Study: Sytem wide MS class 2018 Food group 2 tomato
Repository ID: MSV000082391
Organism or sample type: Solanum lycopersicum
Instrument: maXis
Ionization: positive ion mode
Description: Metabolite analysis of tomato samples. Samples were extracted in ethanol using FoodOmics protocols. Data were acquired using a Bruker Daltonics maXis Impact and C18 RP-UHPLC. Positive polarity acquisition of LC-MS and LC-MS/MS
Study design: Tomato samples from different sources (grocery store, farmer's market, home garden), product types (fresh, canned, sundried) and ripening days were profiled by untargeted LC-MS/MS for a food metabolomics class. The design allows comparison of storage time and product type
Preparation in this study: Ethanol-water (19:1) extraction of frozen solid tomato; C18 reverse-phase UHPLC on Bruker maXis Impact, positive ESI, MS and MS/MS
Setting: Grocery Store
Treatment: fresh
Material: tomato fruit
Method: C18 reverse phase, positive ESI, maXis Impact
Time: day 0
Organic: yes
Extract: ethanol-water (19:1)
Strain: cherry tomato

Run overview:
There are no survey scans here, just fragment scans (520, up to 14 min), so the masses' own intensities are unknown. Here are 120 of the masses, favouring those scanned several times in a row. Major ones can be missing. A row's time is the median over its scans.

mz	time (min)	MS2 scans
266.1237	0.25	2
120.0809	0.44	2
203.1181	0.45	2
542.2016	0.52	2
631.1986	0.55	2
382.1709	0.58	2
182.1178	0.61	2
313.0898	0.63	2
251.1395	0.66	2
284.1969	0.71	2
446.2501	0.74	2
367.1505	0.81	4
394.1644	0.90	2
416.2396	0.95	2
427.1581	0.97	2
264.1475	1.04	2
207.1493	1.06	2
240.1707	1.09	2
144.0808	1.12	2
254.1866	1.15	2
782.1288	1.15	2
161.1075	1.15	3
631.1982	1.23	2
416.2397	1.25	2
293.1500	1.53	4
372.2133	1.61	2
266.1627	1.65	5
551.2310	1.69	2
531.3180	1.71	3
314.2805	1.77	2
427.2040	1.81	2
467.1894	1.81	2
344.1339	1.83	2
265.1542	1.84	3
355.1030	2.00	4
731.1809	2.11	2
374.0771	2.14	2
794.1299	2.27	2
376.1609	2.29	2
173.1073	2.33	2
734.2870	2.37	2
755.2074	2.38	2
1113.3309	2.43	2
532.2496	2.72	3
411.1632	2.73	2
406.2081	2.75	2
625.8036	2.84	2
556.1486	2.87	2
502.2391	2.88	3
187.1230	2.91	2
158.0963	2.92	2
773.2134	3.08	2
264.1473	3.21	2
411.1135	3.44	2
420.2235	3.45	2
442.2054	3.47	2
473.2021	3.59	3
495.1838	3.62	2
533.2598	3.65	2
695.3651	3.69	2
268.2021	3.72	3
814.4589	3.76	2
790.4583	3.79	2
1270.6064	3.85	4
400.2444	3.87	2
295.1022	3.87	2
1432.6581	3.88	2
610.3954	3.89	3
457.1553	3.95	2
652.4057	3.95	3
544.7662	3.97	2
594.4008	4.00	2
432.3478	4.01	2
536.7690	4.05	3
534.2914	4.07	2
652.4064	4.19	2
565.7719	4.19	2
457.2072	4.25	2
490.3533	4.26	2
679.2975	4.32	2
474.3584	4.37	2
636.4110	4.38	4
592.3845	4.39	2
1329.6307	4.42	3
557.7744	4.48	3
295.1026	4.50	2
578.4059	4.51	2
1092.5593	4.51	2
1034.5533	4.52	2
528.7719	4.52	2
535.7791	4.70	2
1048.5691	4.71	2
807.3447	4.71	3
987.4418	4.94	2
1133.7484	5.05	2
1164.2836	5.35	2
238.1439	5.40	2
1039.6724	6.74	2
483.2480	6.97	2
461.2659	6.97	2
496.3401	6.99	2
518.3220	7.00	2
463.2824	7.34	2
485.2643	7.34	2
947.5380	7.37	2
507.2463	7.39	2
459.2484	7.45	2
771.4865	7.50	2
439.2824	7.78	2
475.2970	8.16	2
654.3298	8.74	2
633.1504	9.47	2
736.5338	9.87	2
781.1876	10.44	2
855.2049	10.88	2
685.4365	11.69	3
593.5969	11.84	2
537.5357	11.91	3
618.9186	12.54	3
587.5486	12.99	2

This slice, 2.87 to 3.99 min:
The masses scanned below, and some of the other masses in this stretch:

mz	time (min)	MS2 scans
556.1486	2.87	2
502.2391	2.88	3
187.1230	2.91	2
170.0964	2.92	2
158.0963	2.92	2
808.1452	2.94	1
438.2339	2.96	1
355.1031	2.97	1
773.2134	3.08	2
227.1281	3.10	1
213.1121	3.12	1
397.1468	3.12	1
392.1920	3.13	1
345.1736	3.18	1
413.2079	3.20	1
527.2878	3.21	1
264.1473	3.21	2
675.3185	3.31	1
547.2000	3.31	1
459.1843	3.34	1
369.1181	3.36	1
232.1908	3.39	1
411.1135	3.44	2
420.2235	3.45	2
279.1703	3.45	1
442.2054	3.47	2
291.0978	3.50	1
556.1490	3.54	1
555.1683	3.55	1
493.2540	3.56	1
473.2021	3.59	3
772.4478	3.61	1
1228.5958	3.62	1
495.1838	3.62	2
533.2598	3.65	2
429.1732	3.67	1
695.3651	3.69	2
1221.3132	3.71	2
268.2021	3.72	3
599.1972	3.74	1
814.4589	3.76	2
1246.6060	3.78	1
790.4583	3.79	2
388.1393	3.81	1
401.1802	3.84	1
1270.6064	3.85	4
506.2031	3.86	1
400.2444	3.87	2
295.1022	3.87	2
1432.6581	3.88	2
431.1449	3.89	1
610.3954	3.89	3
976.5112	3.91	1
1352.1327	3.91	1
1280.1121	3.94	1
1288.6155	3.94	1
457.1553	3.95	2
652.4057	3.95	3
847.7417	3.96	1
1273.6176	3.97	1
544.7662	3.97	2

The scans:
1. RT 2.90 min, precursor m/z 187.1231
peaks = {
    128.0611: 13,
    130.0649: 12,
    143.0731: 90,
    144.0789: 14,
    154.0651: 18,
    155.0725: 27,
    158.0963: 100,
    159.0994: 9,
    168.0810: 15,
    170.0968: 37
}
Tentatively Tetrahydroharman, CC1NCCc2c1[nH]c1ccccc21 (C12H14N2, [M+H]+). Confidence 0.63.
Peak assignments:
170.0968: C12H12N+ loss of NH3
158.0963: C11H12N+ loss of CH3N
155.0725: C11H9N+•
143.0731: C10H9N+•
130.0649: C9H8N+ loss of C3H7N
Structure candidates for C12H14N2 [M+H]+, most likely first:
Tetrahydroharman, CC1NCCc2c1[nH]c1ccccc21: 0.63
1-methyl-2,3,4,5-tetrahydro-1H-pyrido[4,3-b]indole, CC1NCCc2[nH]c3ccccc3c21: 0.06
other: 0.31

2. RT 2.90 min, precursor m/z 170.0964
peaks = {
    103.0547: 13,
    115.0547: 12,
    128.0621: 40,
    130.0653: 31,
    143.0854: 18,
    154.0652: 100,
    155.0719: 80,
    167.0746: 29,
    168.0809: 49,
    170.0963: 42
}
Appears at about the same time as scan 1, and the two masses fit one molecule, C12H14N2, as [M+H]+ there and [M+H-NH3]+ here. So this ion is probably C12H12N+.
Peak assignments:
170.0963: C12H12N+ precursor
154.0652: C11H8N+ loss of CH4
143.0854: C11H11+ loss of HCN
130.0653: C9H8N+ loss of C3H4
128.0621: C10H8+•
115.0547: C9H7+ loss of C3H5N
103.0547: C8H7+ loss of C4H5N

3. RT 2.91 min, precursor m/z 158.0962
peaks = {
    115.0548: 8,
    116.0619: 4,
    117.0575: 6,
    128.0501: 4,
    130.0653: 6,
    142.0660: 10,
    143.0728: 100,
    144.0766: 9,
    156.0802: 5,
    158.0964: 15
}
The ion is C11H12N+. May be an in-source fragment. Confidence 1.00.
Peak assignments:
158.0964: C11H12N+ precursor
143.0728: C10H9N+•
142.0660: C10H8N+ loss of CH4
130.0653: C9H8N+ loss of C2H4
115.0548: C9H7+ loss of C2H5N

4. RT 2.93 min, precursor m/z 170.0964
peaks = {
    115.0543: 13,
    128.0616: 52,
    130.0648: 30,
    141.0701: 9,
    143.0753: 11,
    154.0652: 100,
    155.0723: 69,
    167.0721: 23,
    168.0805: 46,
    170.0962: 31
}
Elutes with scan 1, and together they fit one molecule, C12H14N2, as [M+H]+ there and [M+H-NH3]+ here. The ion is then C12H12N+.
Peak assignments:
170.0962: C12H12N+ precursor
155.0723: C11H9N+•
154.0652: C11H8N+ loss of CH4
141.0701: C11H9+ loss of CH3N
130.0648: C9H8N+ loss of C3H4
128.0616: C10H8+•
115.0543: C9H7+ loss of C3H5N

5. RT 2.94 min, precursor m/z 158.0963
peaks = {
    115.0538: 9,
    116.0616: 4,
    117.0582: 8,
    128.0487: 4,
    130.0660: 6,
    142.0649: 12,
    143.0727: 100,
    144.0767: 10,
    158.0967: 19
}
The ion is C11H12N+. May be an in-source fragment. Confidence 1.00.
Peak assignments:
158.0967: C11H12N+ precursor
143.0727: C10H9N+•
142.0649: C10H8N+ loss of CH4
130.0660: C9H8N+ loss of C2H4
128.0487: C9H6N+ loss of C2H6
115.0538: C9H7+ loss of C2H5N

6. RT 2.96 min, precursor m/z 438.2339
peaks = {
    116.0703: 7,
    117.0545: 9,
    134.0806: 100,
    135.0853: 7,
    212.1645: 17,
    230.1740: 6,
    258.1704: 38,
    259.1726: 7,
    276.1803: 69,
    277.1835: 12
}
Best ion formula, uncertain: C19H36NO10+. Confidence 0.82. Class: Fatty Acyls.
Peak assignments:
276.1803: C13H26NO5+
258.1704: C13H24NO4+
212.1645: C12H22NO2+
134.0806: C5H12NO3+
117.0545: C5H9O3+
116.0703: C5H10NO2+

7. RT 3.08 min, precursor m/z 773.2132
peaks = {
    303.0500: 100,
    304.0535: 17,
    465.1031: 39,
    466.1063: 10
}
Tentatively CC1OC(OCC2OC(Oc3cc(O)c4c(=O)c(OC5OC(CO)C(O)C(O)C5O)c(-c5ccc(O)c(O)c5)oc4c3)C(O)C(O)C2O)C(O)C(O)C1O or a related isomer (C33H40O21, [M+H]+). Confidence 0.53.
Peak assignments:
465.1031: C21H21O12+
303.0500: C15H11O7+

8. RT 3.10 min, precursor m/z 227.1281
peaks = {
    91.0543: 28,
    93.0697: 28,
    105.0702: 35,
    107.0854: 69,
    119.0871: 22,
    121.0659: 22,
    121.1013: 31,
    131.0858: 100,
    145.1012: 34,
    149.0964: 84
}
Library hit: 12-hydroxyjasmonic acid; C12H18O4; [M+H]+; O=C(O)CC1CCC(=O)C1CC=CCCO. Belongs to Fatty Acyls.
Peak assignments:
149.0964: C10H13O+ loss of C2H6O3
145.1012: C11H13+
131.0858: C10H11+
121.1013: C9H13+
121.0659: C8H9O+
107.0854: C8H11+
105.0702: C8H9+
93.0697: C7H9+
91.0543: C7H7+

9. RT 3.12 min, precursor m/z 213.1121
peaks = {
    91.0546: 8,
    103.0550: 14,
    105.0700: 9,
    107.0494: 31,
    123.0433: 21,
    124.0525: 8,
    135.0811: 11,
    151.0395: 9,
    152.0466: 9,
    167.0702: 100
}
C11H17O4+; most likely C11H16O4 as [M+H]+. No structure assigned. Confidence 0.99. Class: Phenols.
Peak assignments:
167.0702: C9H11O3+ loss of C2H6O
151.0395: C8H7O3+
135.0811: C9H11O+ loss of C2H6O3
123.0433: C7H7O2+ loss of C4H10O2
107.0494: C7H7O+
105.0700: C8H9+
103.0550: C8H7+
91.0546: C7H7+

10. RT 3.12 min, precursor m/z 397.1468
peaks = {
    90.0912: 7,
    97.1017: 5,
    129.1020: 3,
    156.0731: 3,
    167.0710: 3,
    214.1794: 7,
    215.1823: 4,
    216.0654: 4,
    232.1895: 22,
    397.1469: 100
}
Low-mass fragments fit 167.0710 C9H11O3+, 129.1020 C6H13N2O+, 97.1017 C7H13+, 90.0912 C4H12NO+.

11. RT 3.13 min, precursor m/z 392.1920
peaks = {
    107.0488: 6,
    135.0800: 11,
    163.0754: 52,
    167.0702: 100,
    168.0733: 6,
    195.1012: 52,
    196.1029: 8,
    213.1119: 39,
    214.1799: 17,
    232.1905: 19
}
The ion is C17H30NO9+. Confidence 1.00. Class: Organooxygen compounds.
Peak assignments:
232.1905: C12H26NO3+
214.1799: C12H24NO2+
213.1119: C11H17O4+
195.1012: C11H15O3+
167.0702: C9H11O3+
163.0754: C10H11O2+
135.0800: C9H11O+
107.0488: C7H7O+

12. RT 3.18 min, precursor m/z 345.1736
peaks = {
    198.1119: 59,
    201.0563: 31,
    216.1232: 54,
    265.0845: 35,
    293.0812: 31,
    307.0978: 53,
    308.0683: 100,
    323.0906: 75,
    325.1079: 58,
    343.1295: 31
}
Unknown.

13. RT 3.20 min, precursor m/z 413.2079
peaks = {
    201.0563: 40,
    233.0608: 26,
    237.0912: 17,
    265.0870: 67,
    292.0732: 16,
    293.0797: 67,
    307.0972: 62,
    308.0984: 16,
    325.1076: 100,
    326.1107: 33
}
C23H29N2O5+; most likely C23H28N2O5 as [M+H]+. No structure assigned.

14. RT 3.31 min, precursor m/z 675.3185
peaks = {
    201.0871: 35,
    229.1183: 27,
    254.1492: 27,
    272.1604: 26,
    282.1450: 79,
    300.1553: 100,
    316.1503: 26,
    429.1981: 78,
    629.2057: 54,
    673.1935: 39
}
C28H47N6O13+; most likely C28H46N6O13 as [M+H]+. No structure assigned. Confidence 0.97. Class: Carboxylic acids and derivatives.
Peak assignments:
316.1503: C13H22N3O6+
300.1553: C13H22N3O5+
282.1450: C13H20N3O4+
272.1604: C12H22N3O4+
229.1183: C10H17N2O4+
201.0871: C8H13N2O4+
Structure candidates for C28H46N6O13 [M+H]+, most likely first:
CC(=O)NC(C)C(=O)NC(CO)C(=O)NC(C(=O)NC(CCC(=O)O)C(=O)NC(C(=O)NC(CCC(=O)O)C(=O)O)C(C)C)C(C)C (in silico): 0.15
other: 0.85

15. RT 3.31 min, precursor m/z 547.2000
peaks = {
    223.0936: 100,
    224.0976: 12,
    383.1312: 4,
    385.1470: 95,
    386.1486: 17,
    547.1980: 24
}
C22H36NaO14+; most likely C22H36O14 as [M+Na]+. No structure assigned. Confidence 0.98.
Peak assignments:
547.1980: C22H36NaO14+ precursor
385.1470: C16H26NaO9+
223.0936: C10H16NaO4+

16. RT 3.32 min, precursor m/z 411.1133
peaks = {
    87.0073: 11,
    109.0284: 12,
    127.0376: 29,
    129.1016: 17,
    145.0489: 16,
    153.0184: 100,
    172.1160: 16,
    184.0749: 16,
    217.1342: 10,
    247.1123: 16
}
Losses from the precursor: C12H20O10 to 87.0073. Low-mass fragments fit 109.0284 C6H5O2+, 87.0073 C3H3O3+.

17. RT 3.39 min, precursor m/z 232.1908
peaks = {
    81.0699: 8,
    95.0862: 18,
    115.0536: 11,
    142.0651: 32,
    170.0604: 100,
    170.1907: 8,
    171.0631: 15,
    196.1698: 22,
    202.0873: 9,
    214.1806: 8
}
Best ion formula, uncertain: C12H26NO3+. The call may need more than this one scan. Some main peaks are unassigned, so the spectrum may be mixed.

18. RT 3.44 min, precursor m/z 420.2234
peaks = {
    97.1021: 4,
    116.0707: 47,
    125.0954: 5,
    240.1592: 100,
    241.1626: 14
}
C19H34NO9+; most likely C19H33NO9 as [M+H]+. No structure assigned. Confidence 0.95. Class: Fatty Acyls.
Peak assignments:
240.1592: C13H22NO3+
125.0954: C8H13O+
116.0707: C5H10NO2+
97.1021: C7H13+

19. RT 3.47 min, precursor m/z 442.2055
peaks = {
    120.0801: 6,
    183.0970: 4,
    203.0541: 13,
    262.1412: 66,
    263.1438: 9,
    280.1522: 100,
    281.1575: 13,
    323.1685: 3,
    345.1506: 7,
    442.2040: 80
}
Elutes with scan 18, and together they fit one molecule, C19H33NO9, as [M+H]+ there and [M+Na]+ here. That would make the ion C19H33NNaO9+.
Peak assignments:
442.2040: C19H33NNaO9+ precursor
280.1522: C13H23NNaO4+
262.1412: C13H21NNaO3+
120.0801: C8H10N+

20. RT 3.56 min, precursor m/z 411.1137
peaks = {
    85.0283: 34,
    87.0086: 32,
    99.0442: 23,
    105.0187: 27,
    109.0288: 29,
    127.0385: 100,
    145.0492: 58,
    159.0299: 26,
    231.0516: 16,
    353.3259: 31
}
Losses from the precursor: C12H20O10 to 87.0086. Low-mass fragments fit 109.0288 C6H5O2+, 105.0187 C3H5O4+, 99.0442 C5H7O2+, 85.0283 C4H5O2+.

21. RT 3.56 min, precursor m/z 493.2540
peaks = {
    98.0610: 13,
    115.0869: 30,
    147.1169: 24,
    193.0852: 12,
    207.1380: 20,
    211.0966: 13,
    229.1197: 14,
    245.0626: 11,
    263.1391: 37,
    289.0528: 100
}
Low-mass fragments fit 147.1169 C11H15+, 115.0869 C5H11N2O+.

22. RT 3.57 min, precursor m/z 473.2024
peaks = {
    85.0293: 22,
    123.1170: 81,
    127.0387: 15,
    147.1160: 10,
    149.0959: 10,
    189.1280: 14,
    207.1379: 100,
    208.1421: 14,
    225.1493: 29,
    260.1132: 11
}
C22H33O11+; most likely C22H32O11 as [M+H]+. No structure assigned. Confidence 0.93.
Peak assignments:
225.1493: C13H21O3+
207.1379: C13H19O2+
189.1280: C13H17O+
149.0959: C10H13O+
147.1160: C11H15+
127.0387: C6H7O3+
123.1170: C9H15+
85.0293: C4H5O2+

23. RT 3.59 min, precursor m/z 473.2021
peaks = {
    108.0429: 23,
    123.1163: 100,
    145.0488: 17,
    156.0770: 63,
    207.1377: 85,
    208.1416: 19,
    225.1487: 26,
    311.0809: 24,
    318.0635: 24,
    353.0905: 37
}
The ion is C22H33O11+. A better scan would help confirm this.

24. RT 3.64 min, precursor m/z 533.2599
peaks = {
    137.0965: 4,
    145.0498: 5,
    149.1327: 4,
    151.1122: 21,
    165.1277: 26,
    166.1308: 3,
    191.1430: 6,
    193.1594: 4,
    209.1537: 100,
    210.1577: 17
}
The ion is C25H41O12+. Confidence 0.99. Class: Fatty Acyls.
Peak assignments:
209.1537: C13H21O2+
193.1594: C13H21O+
191.1430: C13H19O+
165.1277: C11H17O+
151.1122: C10H15O+
145.0498: C6H9O4+
137.0965: C9H13O+

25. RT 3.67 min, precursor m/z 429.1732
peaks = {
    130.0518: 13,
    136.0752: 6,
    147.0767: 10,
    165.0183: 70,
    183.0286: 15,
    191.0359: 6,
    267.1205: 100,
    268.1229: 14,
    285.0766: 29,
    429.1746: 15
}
Losses from the precursor: C6H10O5 to 267.1205. Low-mass fragments fit 147.0767 C5H11N2O3+.

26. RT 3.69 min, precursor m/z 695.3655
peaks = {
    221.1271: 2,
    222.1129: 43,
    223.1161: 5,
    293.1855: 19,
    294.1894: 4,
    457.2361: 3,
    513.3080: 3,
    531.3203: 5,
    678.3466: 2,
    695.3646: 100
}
C37H51N4O9+; most likely C37H50N4O9 as [M+H]+. No structure assigned. Confidence 0.99. Class: Phenols.
Peak assignments:
695.3646: C37H51N4O9+ precursor
293.1855: C16H25N2O3+
222.1129: C12H16NO3+
Structure candidates for C37H50N4O9 [M+H]+, most likely first:
NCCCN(CCCCN(CCCNC(=O)CCc1ccc(O)c(O)c1)C(=O)CCc1ccc(O)c(O)c1)C(=O)CCc1ccc(O)c(O)c1: 0.19
O=C(CCc1ccc(O)c(O)c1)NCCCNCCCCN(CCCNC(=O)CCc1ccc(O)c(O)c1)C(=O)CCc1ccc(O)c(O)c1 (in silico): 0.19
other: 0.62

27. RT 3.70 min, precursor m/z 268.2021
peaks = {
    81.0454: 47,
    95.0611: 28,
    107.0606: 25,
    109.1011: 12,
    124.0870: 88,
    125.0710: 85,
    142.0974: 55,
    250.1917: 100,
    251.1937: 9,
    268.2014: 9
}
Tentatively CCCCCCCC(=O)NC(CO)Cc1cnc[nH]1 (C14H25N3O2, [M+H]+). Confidence 0.64.
Peak assignments:
268.2014: C14H26N3O2+ precursor
250.1917: C14H24N3O+ loss of H2O
142.0974: C6H12N3O+
125.0710: C6H9N2O+
124.0870: C6H10N3+
109.1011: C8H13+
107.0606: C6H7N2+
95.0611: C5H7N2+
81.0454: C4H5N2+
Structure candidates for C14H25N3O2 [M+H]+, most likely first:
CCCCCCCC(=O)NC(CO)Cc1cnc[nH]1: 0.64
other: 0.36

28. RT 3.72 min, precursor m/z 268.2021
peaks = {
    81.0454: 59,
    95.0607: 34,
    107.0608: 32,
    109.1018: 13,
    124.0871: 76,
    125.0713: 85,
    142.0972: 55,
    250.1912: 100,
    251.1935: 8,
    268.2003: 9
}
Tentatively CCCCCCCC(=O)NC(CO)Cc1cnc[nH]1 (C14H25N3O2, [M+H]+). Confidence 0.64. Class: Fatty Acyls.
Peak assignments:
268.2003: C14H26N3O2+ precursor
250.1912: C14H24N3O+ loss of H2O
142.0972: C6H12N3O+
125.0713: C6H9N2O+
124.0871: C6H10N3+
109.1018: C8H13+
107.0608: C6H7N2+
95.0607: C5H7N2+
81.0454: C4H5N2+
Structure candidates for C14H25N3O2 [M+H]+, most likely first:
CCCCCCCC(=O)NC(CO)Cc1cnc[nH]1: 0.64
other: 0.36

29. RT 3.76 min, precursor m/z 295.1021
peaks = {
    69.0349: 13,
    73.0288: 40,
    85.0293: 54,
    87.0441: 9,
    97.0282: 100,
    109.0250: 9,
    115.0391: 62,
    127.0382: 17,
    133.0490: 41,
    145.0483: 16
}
The ion is C11H19O9+. Confidence 1.00.
Peak assignments:
133.0490: C5H9O4+
127.0382: C6H7O3+
115.0391: C5H7O3+
97.0282: C5H5O2+
87.0441: C4H7O2+
85.0293: C4H5O2+
73.0288: C3H5O2+

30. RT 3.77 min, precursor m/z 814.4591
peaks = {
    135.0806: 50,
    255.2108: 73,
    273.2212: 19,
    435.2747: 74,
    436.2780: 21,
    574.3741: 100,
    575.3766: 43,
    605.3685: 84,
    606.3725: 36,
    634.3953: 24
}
Losses from the precursor: C6H12O6 to 634.3953. Low-mass fragments fit 135.0806 C9H11O+.

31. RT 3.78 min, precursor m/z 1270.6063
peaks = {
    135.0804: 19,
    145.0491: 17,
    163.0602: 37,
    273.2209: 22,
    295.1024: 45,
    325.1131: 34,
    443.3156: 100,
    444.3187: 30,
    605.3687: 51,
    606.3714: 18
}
The ion is C58H96NO29+. Confidence 0.95. Class: Steroids and steroid derivatives.
Peak assignments:
443.3156: C28H43O4+
325.1131: C12H21O10+
295.1024: C11H19O9+
273.2209: C19H29O+
163.0602: C6H11O5+
145.0491: C6H9O4+
135.0804: C9H11O+

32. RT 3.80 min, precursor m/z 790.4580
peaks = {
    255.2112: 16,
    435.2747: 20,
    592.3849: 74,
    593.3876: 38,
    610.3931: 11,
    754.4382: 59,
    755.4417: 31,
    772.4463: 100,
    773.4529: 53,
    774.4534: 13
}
Losses from the precursor: H2O to 772.4463, 2 H2O to 754.4382, C6H12O6 to 610.3931.

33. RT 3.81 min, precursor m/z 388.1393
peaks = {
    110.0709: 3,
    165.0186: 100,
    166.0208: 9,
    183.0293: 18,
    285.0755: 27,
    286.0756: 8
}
Best ion formula, uncertain: C20H22NO7+. Confidence 0.63.
Peak assignments:
285.0755: C16H13O5+
183.0293: C8H7O5+
165.0186: C8H5O4+

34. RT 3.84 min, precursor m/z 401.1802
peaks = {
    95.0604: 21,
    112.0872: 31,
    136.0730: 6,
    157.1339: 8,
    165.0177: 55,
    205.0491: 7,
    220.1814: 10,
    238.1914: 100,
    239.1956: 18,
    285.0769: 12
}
Low-mass fragments fit 157.1339 C8H17N2O+, 112.0872 C5H10N3+, 95.0604 C5H7N2+.

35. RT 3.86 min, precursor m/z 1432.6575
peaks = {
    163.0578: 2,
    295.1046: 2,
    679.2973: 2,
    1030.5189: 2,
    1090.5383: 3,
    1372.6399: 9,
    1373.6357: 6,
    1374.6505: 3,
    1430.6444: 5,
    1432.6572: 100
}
Losses from the precursor: C2H4O2 to 1372.6399.

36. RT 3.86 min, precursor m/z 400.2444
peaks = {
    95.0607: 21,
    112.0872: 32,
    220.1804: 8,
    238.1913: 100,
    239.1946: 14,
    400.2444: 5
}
C19H34N3O6+; most likely C19H33N3O6 as [M+H]+. No structure assigned. Confidence 0.93.
Peak assignments:
400.2444: C19H34N3O6+ precursor
238.1913: C13H24N3O+
220.1804: C13H22N3+
112.0872: C5H10N3+
95.0607: C5H7N2+
Structure candidates for C19H33N3O6 [M+H]+, most likely first:
CCCCCCCC(=O)NCCc1cncn1C1OC(CO)C(O)C(O)C1O (in silico): 0.18
other: 0.82

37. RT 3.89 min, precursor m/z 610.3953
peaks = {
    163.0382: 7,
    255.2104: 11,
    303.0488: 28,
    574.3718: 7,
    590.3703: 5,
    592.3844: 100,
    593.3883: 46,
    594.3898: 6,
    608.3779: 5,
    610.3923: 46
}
C33H56NO9+; most likely C33H55NO9 as [M+H]+. No structure assigned. Confidence 0.90. Class: Steroids and steroid derivatives.
Peak assignments:
610.3923: C33H56NO9+ precursor
592.3844: C33H54NO8+ loss of H2O
255.2104: C19H27+
163.0382: C9H7O3+
Structure candidates for C33H55NO9 [M+H]+, most likely first:
CC1C2C(CC3C4CCC5CC(OC6OC(CO)C(O)C(O)C6O)CCC5(C)C4CCC32C)OC12NCC(CO)CC2O (in silico): 0.18
other: 0.82

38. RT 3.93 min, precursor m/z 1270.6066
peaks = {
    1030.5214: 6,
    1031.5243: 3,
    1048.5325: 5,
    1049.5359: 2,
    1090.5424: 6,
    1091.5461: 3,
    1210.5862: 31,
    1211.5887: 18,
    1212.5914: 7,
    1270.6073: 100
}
C58H96NO29+; most likely C58H95NO29 as [M+H]+. No structure assigned. Confidence 0.89. Class: Steroids and steroid derivatives.
Peak assignments:
1270.6073: C58H96NO29+ precursor
1210.5862: C56H92NO27+ loss of C2H4O2
1090.5424: C52H84NO23+
1048.5325: C50H82NO22+
1031.5243: C47H83O24+
1030.5214: C50H80NO21+
Structure candidates for C58H95NO29 [M+H]+, most likely first:
Esculeoside A, CC(=O)OC1CC(COC2OC(CO)C(O)C(O)C2O)CNC12OC1CC3C4CCC5CC(OC6OC(CO)C(OC7OC(CO)C(O)C(OC8OCC(O)C(O)C8O)C7OC7OC(CO)C(O)C(O)C7O)C(O)C6O)CCC5(C)C4CCC3(C)C1C2C: 0.47
CC(=O)OC1C(OC2OC(CO)C(O)C(O)C2O)C(C)CNC12OC1CC3C4CCC5CC(OC6OC(CO)C(OC7OC(CO)C(O)C(OC8OCC(O)C(O)C8O)C7OC7OC(CO)C(O)C(O)C7O)C(O)C6O)CCC5(C)C4CCC3(C)C1C2C: 0.09
CC(=O)OC1CC(COC2OC(CO)C(O)C(O)C2O)CNC12OC1CC3C4CCC5CC(OC6OC(CO)C(OC7OC(CO)C(OC8OCC(O)C(O)C8O)C(O)C7OC7OC(CO)C(O)C(O)C7O)C(O)C6O)CCC5(C)C4CCC3(C)C1C2C: 0.09
CC(=O)OC1CC(COC2OC(CO)C(O)C(O)C2O)CNC12OC1CC3C4CCC5CC(OC6OC(CO)C(OC7OC(CO)C(O)C(O)C7OC7OC(CO)C(O)C(OC8OCC(O)C(O)C8O)C7O)C(O)C6O)CCC5(C)C4CCC3(C)C1C2C: 0.06
other: 0.29

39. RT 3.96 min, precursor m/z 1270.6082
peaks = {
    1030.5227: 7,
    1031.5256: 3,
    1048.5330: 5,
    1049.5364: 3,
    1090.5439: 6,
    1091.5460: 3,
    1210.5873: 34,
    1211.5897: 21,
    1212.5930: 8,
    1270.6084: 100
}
C58H96NO29+; most likely C58H95NO29 as [M+H]+. No structure assigned. Confidence 0.89. Class: Steroids and steroid derivatives.
Peak assignments:
1270.6084: C58H96NO29+ precursor
1211.5897: C56H93NO27+•
1210.5873: C56H92NO27+ loss of C2H4O2
1090.5439: C52H84NO23+
1049.5364: C47H85O25+
1048.5330: C50H82NO22+
1031.5256: C47H83O24+
1030.5227: C50H80NO21+
Structure candidates for C58H95NO29 [M+H]+, most likely first:
Esculeoside A, CC(=O)OC1CC(COC2OC(CO)C(O)C(O)C2O)CNC12OC1CC3C4CCC5CC(OC6OC(CO)C(OC7OC(CO)C(O)C(OC8OCC(O)C(O)C8O)C7OC7OC(CO)C(O)C(O)C7O)C(O)C6O)CCC5(C)C4CCC3(C)C1C2C: 0.47
CC(=O)OC1C(OC2OC(CO)C(O)C(O)C2O)C(C)CNC12OC1CC3C4CCC5CC(OC6OC(CO)C(OC7OC(CO)C(O)C(OC8OCC(O)C(O)C8O)C7OC7OC(CO)C(O)C(O)C7O)C(O)C6O)CCC5(C)C4CCC3(C)C1C2C: 0.09
CC(=O)OC1CC(COC2OC(CO)C(O)C(O)C2O)CNC12OC1CC3C4CCC5CC(OC6OC(CO)C(OC7OC(CO)C(OC8OCC(O)C(O)C8O)C(O)C7OC7OC(CO)C(O)C(O)C7O)C(O)C6O)CCC5(C)C4CCC3(C)C1C2C: 0.09
CC(=O)OC1CC(COC2OC(CO)C(O)C(O)C2O)CNC12OC1CC3C4CCC5CC(OC6OC(CO)C(OC7OC(CO)C(O)C(O)C7OC7OC(CO)C(O)C(OC8OCC(O)C(O)C8O)C7O)C(O)C6O)CCC5(C)C4CCC3(C)C1C2C: 0.06
other: 0.29

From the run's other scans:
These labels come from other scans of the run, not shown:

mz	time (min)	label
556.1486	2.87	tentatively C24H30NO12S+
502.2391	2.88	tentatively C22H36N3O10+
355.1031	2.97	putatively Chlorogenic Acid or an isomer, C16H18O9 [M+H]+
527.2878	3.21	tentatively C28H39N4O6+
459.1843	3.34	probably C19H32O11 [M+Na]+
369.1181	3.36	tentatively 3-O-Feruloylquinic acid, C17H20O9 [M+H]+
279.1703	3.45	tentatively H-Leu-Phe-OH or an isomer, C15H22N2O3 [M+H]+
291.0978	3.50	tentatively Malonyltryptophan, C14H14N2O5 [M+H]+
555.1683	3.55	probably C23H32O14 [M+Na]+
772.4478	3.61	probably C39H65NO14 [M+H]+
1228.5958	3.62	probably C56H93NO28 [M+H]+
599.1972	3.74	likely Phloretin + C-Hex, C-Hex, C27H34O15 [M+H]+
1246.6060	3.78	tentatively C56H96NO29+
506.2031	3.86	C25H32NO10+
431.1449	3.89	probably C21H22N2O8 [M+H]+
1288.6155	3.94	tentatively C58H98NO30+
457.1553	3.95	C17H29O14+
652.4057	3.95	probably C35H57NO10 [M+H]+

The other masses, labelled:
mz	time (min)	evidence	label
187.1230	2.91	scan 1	tentatively Tetrahydroharman, C12H14N2 [M+H]+
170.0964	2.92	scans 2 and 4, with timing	probably [M+H-NH3]+ of the molecule that gives 187.1230 (tentatively Tetrahydroharman)
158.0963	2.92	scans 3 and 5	C11H12N+
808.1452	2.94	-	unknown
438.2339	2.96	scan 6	tentatively C19H36NO10+
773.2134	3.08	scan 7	tentatively CC1OC(OCC2OC(Oc3cc(O)c4c(=O)c(OC5OC(CO)C(O)C(O)C5O)c(-c5ccc(O)c(O)c5)oc4c3)C(O)C(O)C2O)C(O)C(O)C1O or an isomer, C33H40O21 [M+H]+
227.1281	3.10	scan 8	putatively 12-hydroxyjasmonic acid, C12H18O4 [M+H]+
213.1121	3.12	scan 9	probably C11H16O4 [M+H]+
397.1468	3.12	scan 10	unknown
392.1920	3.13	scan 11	C17H30NO9+
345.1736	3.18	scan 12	unknown
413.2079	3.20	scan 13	probably C23H28N2O5 [M+H]+
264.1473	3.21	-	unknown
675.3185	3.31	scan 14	probably C28H46N6O13 [M+H]+
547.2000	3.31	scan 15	probably C22H36O14 [M+Na]+
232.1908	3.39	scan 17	tentatively C12H26NO3+ (the spectrum may be mixed)
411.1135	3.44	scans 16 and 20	unknown
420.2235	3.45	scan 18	probably C19H33NO9 [M+H]+
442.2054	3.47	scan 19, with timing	probably [M+Na]+ of the molecule that gives 420.2235 (C19H33NO9)
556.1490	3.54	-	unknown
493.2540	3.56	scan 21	unknown
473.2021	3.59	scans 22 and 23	probably C22H32O11 [M+H]+
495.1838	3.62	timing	probably [M+Na]+ of the molecule that gives 473.2021 (C22H32O11)
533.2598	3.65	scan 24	C25H41O12+
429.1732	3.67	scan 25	unknown
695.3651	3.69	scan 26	probably C37H50N4O9 [M+H]+
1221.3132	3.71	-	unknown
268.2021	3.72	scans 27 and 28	tentatively CCCCCCCC(=O)NC(CO)Cc1cnc[nH]1, C14H25N3O2 [M+H]+
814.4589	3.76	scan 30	unknown
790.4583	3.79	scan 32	unknown
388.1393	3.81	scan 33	tentatively C20H22NO7+
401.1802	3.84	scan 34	unknown
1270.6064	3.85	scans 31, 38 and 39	probably C58H95NO29 [M+H]+
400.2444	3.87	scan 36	probably C19H33N3O6 [M+H]+
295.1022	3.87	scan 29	C11H19O9+
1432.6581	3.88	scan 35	unknown
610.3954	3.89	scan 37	probably C33H55NO9 [M+H]+
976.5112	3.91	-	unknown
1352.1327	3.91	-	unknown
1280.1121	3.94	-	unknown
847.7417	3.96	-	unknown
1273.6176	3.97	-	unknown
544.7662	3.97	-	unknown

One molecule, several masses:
- At 2.91 min, 2 masses probably come from one molecule, tentatively Tetrahydroharman (C12H14N2): 187.1230 [M+H]+ and 170.0964 [M+H-NH3]+.
- At 3.45 min, 2 masses probably come from one molecule, C19H33NO9: 420.2235 [M+H]+ and 442.2054 [M+Na]+.
- At 3.59 min, 2 masses probably come from one molecule, C22H32O11: 473.2021 [M+H]+ and 495.1838 [M+Na]+.